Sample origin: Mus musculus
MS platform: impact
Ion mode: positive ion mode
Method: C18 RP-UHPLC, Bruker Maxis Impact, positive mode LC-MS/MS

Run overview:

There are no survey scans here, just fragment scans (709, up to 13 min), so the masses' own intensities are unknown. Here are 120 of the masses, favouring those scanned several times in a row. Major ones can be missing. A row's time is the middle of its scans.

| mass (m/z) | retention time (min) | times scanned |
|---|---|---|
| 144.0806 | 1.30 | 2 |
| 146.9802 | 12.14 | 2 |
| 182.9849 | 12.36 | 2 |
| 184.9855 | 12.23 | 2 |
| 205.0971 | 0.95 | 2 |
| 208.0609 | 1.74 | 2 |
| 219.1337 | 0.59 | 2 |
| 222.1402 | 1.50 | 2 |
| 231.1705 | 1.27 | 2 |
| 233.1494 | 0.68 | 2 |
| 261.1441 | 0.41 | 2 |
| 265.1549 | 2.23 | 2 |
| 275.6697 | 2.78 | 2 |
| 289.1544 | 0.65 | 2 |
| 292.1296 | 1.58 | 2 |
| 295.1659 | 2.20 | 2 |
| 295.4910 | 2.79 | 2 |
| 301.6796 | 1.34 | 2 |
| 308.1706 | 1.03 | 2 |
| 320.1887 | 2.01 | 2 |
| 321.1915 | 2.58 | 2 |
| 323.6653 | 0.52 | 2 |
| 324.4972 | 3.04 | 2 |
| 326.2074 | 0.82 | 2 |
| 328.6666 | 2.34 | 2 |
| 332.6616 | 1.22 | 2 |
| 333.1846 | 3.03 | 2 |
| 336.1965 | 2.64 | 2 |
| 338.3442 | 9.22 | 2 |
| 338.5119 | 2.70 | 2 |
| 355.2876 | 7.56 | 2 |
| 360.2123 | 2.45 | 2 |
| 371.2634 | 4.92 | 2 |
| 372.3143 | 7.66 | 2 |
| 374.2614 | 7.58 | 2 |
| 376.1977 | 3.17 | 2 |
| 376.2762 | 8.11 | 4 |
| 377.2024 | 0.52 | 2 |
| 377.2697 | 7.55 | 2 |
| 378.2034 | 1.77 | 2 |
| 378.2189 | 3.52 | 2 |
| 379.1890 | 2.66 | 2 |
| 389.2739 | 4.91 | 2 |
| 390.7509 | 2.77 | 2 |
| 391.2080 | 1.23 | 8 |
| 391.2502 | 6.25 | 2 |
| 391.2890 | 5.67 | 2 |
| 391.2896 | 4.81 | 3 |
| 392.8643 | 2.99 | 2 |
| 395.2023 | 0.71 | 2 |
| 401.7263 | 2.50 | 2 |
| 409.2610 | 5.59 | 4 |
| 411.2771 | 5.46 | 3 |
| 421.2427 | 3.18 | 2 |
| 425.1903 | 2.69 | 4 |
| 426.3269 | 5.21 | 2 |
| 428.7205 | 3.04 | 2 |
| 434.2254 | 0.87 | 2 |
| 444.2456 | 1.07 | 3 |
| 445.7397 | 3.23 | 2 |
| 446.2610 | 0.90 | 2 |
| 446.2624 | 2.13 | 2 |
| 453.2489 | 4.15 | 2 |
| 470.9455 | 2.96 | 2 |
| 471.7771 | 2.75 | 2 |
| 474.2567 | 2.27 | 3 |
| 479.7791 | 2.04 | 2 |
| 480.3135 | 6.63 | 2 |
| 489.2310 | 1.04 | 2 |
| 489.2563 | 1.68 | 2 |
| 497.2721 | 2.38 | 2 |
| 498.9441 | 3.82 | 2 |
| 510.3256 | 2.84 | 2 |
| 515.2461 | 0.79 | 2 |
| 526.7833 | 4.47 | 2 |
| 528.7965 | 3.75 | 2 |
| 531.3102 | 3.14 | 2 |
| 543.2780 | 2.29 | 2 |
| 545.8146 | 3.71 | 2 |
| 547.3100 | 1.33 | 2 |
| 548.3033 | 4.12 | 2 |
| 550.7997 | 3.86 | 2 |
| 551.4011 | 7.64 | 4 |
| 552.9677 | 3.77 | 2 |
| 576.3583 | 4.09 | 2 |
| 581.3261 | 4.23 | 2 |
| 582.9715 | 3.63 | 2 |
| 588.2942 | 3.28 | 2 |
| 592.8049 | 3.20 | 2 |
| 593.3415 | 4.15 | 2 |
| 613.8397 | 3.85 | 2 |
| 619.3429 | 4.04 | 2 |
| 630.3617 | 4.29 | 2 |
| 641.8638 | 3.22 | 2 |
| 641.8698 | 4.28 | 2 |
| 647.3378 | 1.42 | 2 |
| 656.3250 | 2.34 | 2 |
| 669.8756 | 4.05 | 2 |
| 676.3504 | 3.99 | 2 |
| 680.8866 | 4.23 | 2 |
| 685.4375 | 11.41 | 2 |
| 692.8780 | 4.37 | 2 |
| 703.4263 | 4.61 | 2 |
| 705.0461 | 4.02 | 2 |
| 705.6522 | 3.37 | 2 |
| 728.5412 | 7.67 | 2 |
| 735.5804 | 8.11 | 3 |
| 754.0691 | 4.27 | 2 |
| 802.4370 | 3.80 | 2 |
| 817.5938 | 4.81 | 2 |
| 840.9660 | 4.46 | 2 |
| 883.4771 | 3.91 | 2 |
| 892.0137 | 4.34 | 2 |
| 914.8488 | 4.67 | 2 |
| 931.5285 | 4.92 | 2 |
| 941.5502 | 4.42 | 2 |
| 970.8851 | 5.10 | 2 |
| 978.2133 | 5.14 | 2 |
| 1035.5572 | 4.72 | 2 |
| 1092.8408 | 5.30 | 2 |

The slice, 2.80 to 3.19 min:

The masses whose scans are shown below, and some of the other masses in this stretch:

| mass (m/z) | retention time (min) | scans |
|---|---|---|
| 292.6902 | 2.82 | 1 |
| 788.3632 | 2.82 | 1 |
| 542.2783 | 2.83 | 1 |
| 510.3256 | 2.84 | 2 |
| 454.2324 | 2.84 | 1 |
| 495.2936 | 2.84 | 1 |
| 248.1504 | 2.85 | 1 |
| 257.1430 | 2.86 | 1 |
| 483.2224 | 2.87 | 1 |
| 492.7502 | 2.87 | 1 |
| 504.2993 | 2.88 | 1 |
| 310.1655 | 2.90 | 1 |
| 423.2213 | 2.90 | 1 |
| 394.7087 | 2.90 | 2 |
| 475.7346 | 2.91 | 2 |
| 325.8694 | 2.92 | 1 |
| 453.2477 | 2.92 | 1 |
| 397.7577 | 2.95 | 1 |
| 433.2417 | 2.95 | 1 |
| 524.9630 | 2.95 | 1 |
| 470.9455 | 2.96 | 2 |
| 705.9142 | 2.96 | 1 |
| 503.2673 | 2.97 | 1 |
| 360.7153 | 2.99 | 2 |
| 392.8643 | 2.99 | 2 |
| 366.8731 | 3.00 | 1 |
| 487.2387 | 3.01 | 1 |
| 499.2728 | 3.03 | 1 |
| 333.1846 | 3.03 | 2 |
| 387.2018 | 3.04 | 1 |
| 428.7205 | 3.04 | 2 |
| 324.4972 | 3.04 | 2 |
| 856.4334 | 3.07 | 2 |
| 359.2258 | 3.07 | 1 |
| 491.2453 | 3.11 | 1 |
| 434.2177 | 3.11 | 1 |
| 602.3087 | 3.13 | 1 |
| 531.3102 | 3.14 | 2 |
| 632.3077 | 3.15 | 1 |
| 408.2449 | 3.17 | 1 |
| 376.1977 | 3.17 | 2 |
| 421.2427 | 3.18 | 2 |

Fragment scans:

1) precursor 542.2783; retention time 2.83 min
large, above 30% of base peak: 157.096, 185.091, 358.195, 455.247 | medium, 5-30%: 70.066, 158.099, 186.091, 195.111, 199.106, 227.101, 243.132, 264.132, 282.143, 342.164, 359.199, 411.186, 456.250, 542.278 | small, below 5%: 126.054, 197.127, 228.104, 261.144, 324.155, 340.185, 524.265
Ion C24H40N5O9+, likely [M+H]+ of C24H39N5O9; structure open. Confidence 0.98. Class: Polypeptides.
Peaks: 542.278 = C24H40N5O9+ (precursor); 455.247 = C21H35N4O7+; 411.186 = C18H27N4O7+; 261.144 = C11H21N2O5+; 70.066 = C4H8N+
Chance of each structure for C24H39N5O9 [M+H]+: CC(C)CC(NC(=O)C(CCC(=O)O)NC(=O)C1CCCN1C(=O)C1CCCN1C(=O)C(N)CO)C(=O)O (in silico) 0.12; CCC(C)C(NC(=O)C(CCC(=O)O)NC(=O)C1CCCN1C(=O)C1CCCN1C(=O)C(N)CO)C(=O)O (in silico) 0.08; other 0.80

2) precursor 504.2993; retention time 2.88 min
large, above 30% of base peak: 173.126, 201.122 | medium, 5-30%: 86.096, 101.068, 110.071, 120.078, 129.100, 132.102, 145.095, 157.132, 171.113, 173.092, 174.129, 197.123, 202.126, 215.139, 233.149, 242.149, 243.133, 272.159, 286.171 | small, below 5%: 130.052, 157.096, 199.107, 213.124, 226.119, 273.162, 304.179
Ion C22H42N5O8+, likely [M+H]+ of C22H41N5O8; structure open. Confidence 0.95. Class: Carboxylic acids and derivatives.
Peaks: 304.179 = C14H26NO6+; 286.171 = C8H24N5O6+; 233.149 = C10H21N2O4+; 226.119 = C10H16N3O3+; 215.139 = C10H19N2O3+; 213.124 = C10H17N2O3+; 199.107 = C9H15N2O3+; 197.123 = C5H17N4O4+; 173.092 = C7H13N2O3+; 171.113 = C8H15N2O2+; 132.102 = C6H14NO2+; 110.071 = C5H8N3+; 86.096 = C5H12N+

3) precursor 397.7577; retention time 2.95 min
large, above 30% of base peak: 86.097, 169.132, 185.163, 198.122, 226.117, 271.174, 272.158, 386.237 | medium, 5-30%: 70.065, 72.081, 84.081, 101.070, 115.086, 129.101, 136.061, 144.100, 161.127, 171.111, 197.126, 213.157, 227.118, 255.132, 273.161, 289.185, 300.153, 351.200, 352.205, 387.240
Low-mass fragments fit 115.086 C5H11N2O+, 101.070 C4H9N2O+, 86.097 C5H12N+, 84.081 C5H10N+, 72.081 C4H10N+, 70.065 C4H8N+. No confident formula. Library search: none.

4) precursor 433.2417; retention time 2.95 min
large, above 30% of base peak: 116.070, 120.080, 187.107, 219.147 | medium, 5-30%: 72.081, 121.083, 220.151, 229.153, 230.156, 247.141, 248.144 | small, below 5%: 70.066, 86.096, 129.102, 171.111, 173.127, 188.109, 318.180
Likely CC(NC(=O)C(NC(=O)C(N)Cc1ccccc1)C(C)C)C(=O)N1CCCC1C(=O)O or a close isomer (C22H32N4O5, [M+H]+). Confidence 0.71. Class: Polypeptides. A better scan would help confirm this.
Peaks: 230.156 = C15H20NO+; 229.153 = C11H21N2O3+; 187.107 = C8H15N2O3+; 116.070 = C5H10NO2+; 72.081 = C4H10N+

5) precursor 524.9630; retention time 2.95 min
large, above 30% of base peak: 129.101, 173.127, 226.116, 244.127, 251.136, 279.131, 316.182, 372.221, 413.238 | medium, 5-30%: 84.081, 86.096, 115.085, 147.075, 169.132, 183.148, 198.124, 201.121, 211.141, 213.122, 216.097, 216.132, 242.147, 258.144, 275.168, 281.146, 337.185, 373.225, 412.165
Low-mass fragments fit 147.075 C5H11N2O3+, 115.085 C5H11N2O+, 86.096 C5H12N+, 84.081 C5H10N+. No confident formula. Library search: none.

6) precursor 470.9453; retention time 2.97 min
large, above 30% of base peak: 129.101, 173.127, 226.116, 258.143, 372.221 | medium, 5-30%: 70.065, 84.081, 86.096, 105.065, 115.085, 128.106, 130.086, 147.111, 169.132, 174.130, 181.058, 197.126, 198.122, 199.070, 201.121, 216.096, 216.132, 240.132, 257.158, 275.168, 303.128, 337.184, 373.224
Low-mass fragments fit 147.111 C6H15N2O2+, 115.085 C5H11N2O+, 86.096 C5H12N+, 84.081 C5H10N+, 70.065 C4H8N+. No confident formula. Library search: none.

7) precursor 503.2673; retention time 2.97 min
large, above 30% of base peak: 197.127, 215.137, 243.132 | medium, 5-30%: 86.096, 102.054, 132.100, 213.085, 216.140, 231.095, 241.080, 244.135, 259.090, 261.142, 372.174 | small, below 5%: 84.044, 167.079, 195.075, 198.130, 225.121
Ion C22H39N4O9+, likely [M+H]+ of C22H38N4O9; structure open. A better scan would help confirm this. Confidence 0.78.
Peaks: 372.174 = C16H26N3O7+; 215.137 = C10H19N2O3+; 102.054 = C4H8NO2+; 86.096 = C5H12N+; 84.044 = C4H6NO+
Chance of each structure for C22H38N4O9 [M+H]+: CC(C)CC(N)C(=O)NC(CCC(=O)O)C(=O)NC(CCC(=O)O)C(=O)NC(CC(C)C)C(=O)O 0.24; other 0.76

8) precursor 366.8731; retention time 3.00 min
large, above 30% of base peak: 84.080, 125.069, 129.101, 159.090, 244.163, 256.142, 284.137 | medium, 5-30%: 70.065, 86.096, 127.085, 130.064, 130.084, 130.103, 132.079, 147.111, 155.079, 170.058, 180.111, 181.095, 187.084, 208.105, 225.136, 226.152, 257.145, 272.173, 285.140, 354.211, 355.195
Low-mass fragments fit 147.111 C6H15N2O2+, 86.096 C5H12N+, 84.080 C5H10N+, 70.065 C4H8N+. No confident formula. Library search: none.

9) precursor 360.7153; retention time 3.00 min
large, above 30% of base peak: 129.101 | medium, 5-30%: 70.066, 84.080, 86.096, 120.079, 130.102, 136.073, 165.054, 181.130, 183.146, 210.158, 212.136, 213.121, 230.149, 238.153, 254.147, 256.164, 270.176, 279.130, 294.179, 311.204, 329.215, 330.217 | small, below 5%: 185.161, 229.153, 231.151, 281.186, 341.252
Low-mass fragments fit 86.096 C5H12N+, 84.080 C5H10N+, 70.066 C4H8N+. No confident formula. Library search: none.

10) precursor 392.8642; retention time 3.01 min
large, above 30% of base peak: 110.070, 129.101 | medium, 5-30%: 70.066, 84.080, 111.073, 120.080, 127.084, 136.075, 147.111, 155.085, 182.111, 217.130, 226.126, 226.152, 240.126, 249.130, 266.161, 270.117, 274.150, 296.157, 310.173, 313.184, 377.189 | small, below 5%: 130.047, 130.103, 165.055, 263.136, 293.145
Low-mass fragments fit 84.080 C5H10N+, 70.066 C4H8N+. No confident formula. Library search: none.

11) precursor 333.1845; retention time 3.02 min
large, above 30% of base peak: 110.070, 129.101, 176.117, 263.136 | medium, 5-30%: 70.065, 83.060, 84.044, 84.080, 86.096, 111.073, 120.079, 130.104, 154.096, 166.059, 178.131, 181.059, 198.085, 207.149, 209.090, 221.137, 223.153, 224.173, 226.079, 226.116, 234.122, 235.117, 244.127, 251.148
Low-mass fragments fit 86.096 C5H12N+, 84.080 C5H10N+, 70.065 C4H8N+. No confident formula. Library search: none.

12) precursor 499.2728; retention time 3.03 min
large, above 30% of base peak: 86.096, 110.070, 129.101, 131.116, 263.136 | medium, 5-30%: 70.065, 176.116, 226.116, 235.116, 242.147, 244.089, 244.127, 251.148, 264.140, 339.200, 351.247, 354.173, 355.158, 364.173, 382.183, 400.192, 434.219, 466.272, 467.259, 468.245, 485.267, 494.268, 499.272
Low-mass fragments fit 86.096 C5H12N+, 70.065 C4H8N+. No confident formula. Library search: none.

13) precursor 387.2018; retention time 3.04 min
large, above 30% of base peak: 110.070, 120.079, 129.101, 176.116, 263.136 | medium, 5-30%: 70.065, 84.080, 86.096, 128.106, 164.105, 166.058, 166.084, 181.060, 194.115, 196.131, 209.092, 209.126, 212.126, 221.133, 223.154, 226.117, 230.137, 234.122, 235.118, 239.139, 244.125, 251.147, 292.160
Low-mass fragments fit 86.096 C5H12N+, 84.080 C5H10N+, 70.065 C4H8N+. No confident formula. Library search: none.

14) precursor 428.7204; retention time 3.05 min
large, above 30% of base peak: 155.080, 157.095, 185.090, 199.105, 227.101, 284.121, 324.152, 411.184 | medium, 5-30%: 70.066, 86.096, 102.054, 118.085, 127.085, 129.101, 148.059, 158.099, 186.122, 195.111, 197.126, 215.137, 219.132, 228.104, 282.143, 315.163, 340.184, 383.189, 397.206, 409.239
Low-mass fragments fit 118.085 C5H12NO2+, 102.054 C4H8NO2+, 86.096 C5H12N+, 70.066 C4H8N+. No confident formula. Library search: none.

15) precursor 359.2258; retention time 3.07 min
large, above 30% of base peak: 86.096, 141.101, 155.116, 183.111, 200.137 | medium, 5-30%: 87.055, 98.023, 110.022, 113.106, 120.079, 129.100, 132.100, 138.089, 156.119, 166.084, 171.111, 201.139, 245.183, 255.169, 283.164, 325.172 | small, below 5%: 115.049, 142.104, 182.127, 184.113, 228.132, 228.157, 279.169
[M+H]+ of C16H30N4O5; a weak lead is Asn-Ile-Leu, CCC(C)C(NC(=O)C(N)CC(N)=O)C(=O)NC(CC(C)C)C(=O)O or something close to it. A better scan would help confirm this. Confidence 0.50.
Peaks: 283.164 = C14H23N2O4+; 228.157 = C12H22NO3+; 228.132 = C10H18N3O3+; 200.137 = C9H18N3O2+; 183.111 = C4H15N4O4+; 141.101 = C7H13N2O+; 113.106 = C6H13N2+; 98.023 = C4H4NO2+; 87.055 = C3H7N2O+; 86.096 = C5H12N+

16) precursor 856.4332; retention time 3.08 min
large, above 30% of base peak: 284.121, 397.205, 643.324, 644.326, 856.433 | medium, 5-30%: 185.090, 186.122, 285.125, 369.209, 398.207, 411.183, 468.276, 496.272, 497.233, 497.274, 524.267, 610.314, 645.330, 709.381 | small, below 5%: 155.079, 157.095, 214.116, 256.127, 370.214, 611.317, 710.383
Ion formula probably C37H62N9O14+. A better scan would help confirm this. Confidence 0.68.

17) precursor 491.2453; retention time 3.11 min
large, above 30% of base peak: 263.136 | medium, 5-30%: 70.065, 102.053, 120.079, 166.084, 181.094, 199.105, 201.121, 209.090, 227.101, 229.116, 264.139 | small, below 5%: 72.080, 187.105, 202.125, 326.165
Ion C24H35N4O7+, likely [M+H]+ of C24H34N4O7; structure open. A better scan would help confirm this. Confidence 0.92.
Peaks: 229.116 = C5H17N4O6+; 199.105 = C4H15N4O5+; 181.094 = C4H13N4O4+; 70.065 = C4H8N+

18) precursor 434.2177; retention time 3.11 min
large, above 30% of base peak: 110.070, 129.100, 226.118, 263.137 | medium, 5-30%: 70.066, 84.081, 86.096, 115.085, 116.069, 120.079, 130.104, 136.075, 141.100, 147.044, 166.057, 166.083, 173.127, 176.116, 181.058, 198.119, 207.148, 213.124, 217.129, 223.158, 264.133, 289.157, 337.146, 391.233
Low-mass fragments fit 116.069 C5H10NO2+, 115.085 C5H11N2O+, 86.096 C5H12N+, 84.081 C5H10N+, 70.066 C4H8N+. No confident formula. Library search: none.

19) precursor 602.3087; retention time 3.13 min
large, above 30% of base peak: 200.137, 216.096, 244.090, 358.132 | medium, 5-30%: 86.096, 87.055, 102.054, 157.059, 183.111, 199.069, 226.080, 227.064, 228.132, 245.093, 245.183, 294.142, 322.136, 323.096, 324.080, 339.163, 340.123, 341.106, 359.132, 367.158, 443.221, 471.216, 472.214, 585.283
[M+H]+ of C25H43N7O10; a weak lead is CC(C)CC(NC(=O)C(CC(C)C)NC(=O)C(CC(N)=O)NC(=O)C(CCC(=O)O)NC(=O)C(N)CC(N)=O)C(=O)O or something close to it. A better scan would help confirm this. Confidence 0.51.
Peaks: 585.283 = C25H41N6O10+; 471.216 = C19H31N6O8+; 245.183 = C12H25N2O3+; 183.111 = C4H15N4O4+; 102.054 = C4H8NO2+; 87.055 = C3H7N2O+; 86.096 = C5H12N+
Chance of each structure for C25H43N7O10 [M+H]+: CC(C)CC(NC(=O)C(CC(C)C)NC(=O)C(CC(N)=O)NC(=O)C(CCC(=O)O)NC(=O)C(N)CC(N)=O)C(=O)O 0.14; other 0.86

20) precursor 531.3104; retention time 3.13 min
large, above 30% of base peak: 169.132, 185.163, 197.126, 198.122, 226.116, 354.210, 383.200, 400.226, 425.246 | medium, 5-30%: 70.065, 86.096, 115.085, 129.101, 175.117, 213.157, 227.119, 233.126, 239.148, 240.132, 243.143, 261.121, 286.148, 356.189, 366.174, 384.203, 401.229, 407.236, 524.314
Low-mass fragments fit 115.085 C5H11N2O+, 86.096 C5H12N+, 70.065 C4H8N+. No confident formula. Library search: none.

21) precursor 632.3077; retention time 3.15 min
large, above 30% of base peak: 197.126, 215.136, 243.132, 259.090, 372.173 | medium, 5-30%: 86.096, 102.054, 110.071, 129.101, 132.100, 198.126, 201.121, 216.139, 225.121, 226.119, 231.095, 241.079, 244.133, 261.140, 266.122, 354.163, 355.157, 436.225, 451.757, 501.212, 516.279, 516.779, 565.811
Ion C27H46N5O12+, likely [M+H]+ of C27H45N5O12; structure open. A better scan would help confirm this. Confidence 0.76.
Peaks: 501.212 = C22H33N2O11+; 355.157 = C14H27O10+; 266.122 = C10H20NO7+; 261.140 = C18H17N2+; 226.119 = C10H16N3O3+; 197.126 = C5H17N4O4+; 110.071 = C5H8N3+; 102.054 = C4H8NO2+; 86.096 = C5H12N+

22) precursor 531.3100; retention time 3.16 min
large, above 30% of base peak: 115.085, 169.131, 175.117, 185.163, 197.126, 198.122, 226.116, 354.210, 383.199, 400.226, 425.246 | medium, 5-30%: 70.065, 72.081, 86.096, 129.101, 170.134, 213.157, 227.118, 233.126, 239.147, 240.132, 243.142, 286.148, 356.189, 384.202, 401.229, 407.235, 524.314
Low-mass fragments fit 115.085 C5H11N2O+, 86.096 C5H12N+, 72.081 C4H10N+, 70.065 C4H8N+. No confident formula. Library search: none.

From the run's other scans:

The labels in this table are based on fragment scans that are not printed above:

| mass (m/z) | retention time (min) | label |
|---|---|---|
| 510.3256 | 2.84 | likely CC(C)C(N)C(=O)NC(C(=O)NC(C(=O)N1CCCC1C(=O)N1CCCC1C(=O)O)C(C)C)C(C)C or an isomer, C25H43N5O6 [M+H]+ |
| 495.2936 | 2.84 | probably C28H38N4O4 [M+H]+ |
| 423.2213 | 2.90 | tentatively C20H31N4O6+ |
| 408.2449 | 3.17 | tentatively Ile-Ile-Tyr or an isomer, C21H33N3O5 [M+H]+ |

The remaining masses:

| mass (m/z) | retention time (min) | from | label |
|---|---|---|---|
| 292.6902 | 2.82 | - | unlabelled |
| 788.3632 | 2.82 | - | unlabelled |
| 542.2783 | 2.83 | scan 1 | probably C24H39N5O9 [M+H]+ |
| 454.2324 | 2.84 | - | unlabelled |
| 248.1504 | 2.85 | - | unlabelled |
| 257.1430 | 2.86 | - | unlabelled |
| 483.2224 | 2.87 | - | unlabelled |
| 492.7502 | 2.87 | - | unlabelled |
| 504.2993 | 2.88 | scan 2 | probably C22H41N5O8 [M+H]+ |
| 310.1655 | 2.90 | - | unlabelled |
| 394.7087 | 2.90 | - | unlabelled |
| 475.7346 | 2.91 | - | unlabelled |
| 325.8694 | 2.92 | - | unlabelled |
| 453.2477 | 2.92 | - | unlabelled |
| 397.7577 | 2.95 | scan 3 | unlabelled |
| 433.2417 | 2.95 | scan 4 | likely CC(NC(=O)C(NC(=O)C(N)Cc1ccccc1)C(C)C)C(=O)N1CCCC1C(=O)O or an isomer, C22H32N4O5 [M+H]+ |
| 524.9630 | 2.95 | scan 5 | unlabelled |
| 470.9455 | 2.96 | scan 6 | unlabelled |
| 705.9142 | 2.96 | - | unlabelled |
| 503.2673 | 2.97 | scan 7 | probably C22H38N4O9 [M+H]+ |
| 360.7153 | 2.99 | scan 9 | unlabelled |
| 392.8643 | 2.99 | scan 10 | unlabelled |
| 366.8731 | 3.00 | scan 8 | unlabelled |
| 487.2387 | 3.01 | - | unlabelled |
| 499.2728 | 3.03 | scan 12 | unlabelled |
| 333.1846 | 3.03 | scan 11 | unlabelled |
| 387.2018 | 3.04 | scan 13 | unlabelled |
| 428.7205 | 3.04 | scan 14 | unlabelled |
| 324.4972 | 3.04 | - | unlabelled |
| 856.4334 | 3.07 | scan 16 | tentatively C37H62N9O14+ |
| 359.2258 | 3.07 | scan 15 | tentatively Asn-Ile-Leu or an isomer, C16H30N4O5 [M+H]+ |
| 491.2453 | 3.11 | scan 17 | probably C24H34N4O7 [M+H]+ |
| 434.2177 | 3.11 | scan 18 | unlabelled |
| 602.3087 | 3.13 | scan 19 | tentatively CC(C)CC(NC(=O)C(CC(C)C)NC(=O)C(CC(N)=O)NC(=O)C(CCC(=O)O)NC(=O)C(N)CC(N)=O)C(=O)O or an isomer, C25H43N7O10 [M+H]+ |
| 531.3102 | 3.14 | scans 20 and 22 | unlabelled |
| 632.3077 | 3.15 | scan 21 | probably C27H45N5O12 [M+H]+ |
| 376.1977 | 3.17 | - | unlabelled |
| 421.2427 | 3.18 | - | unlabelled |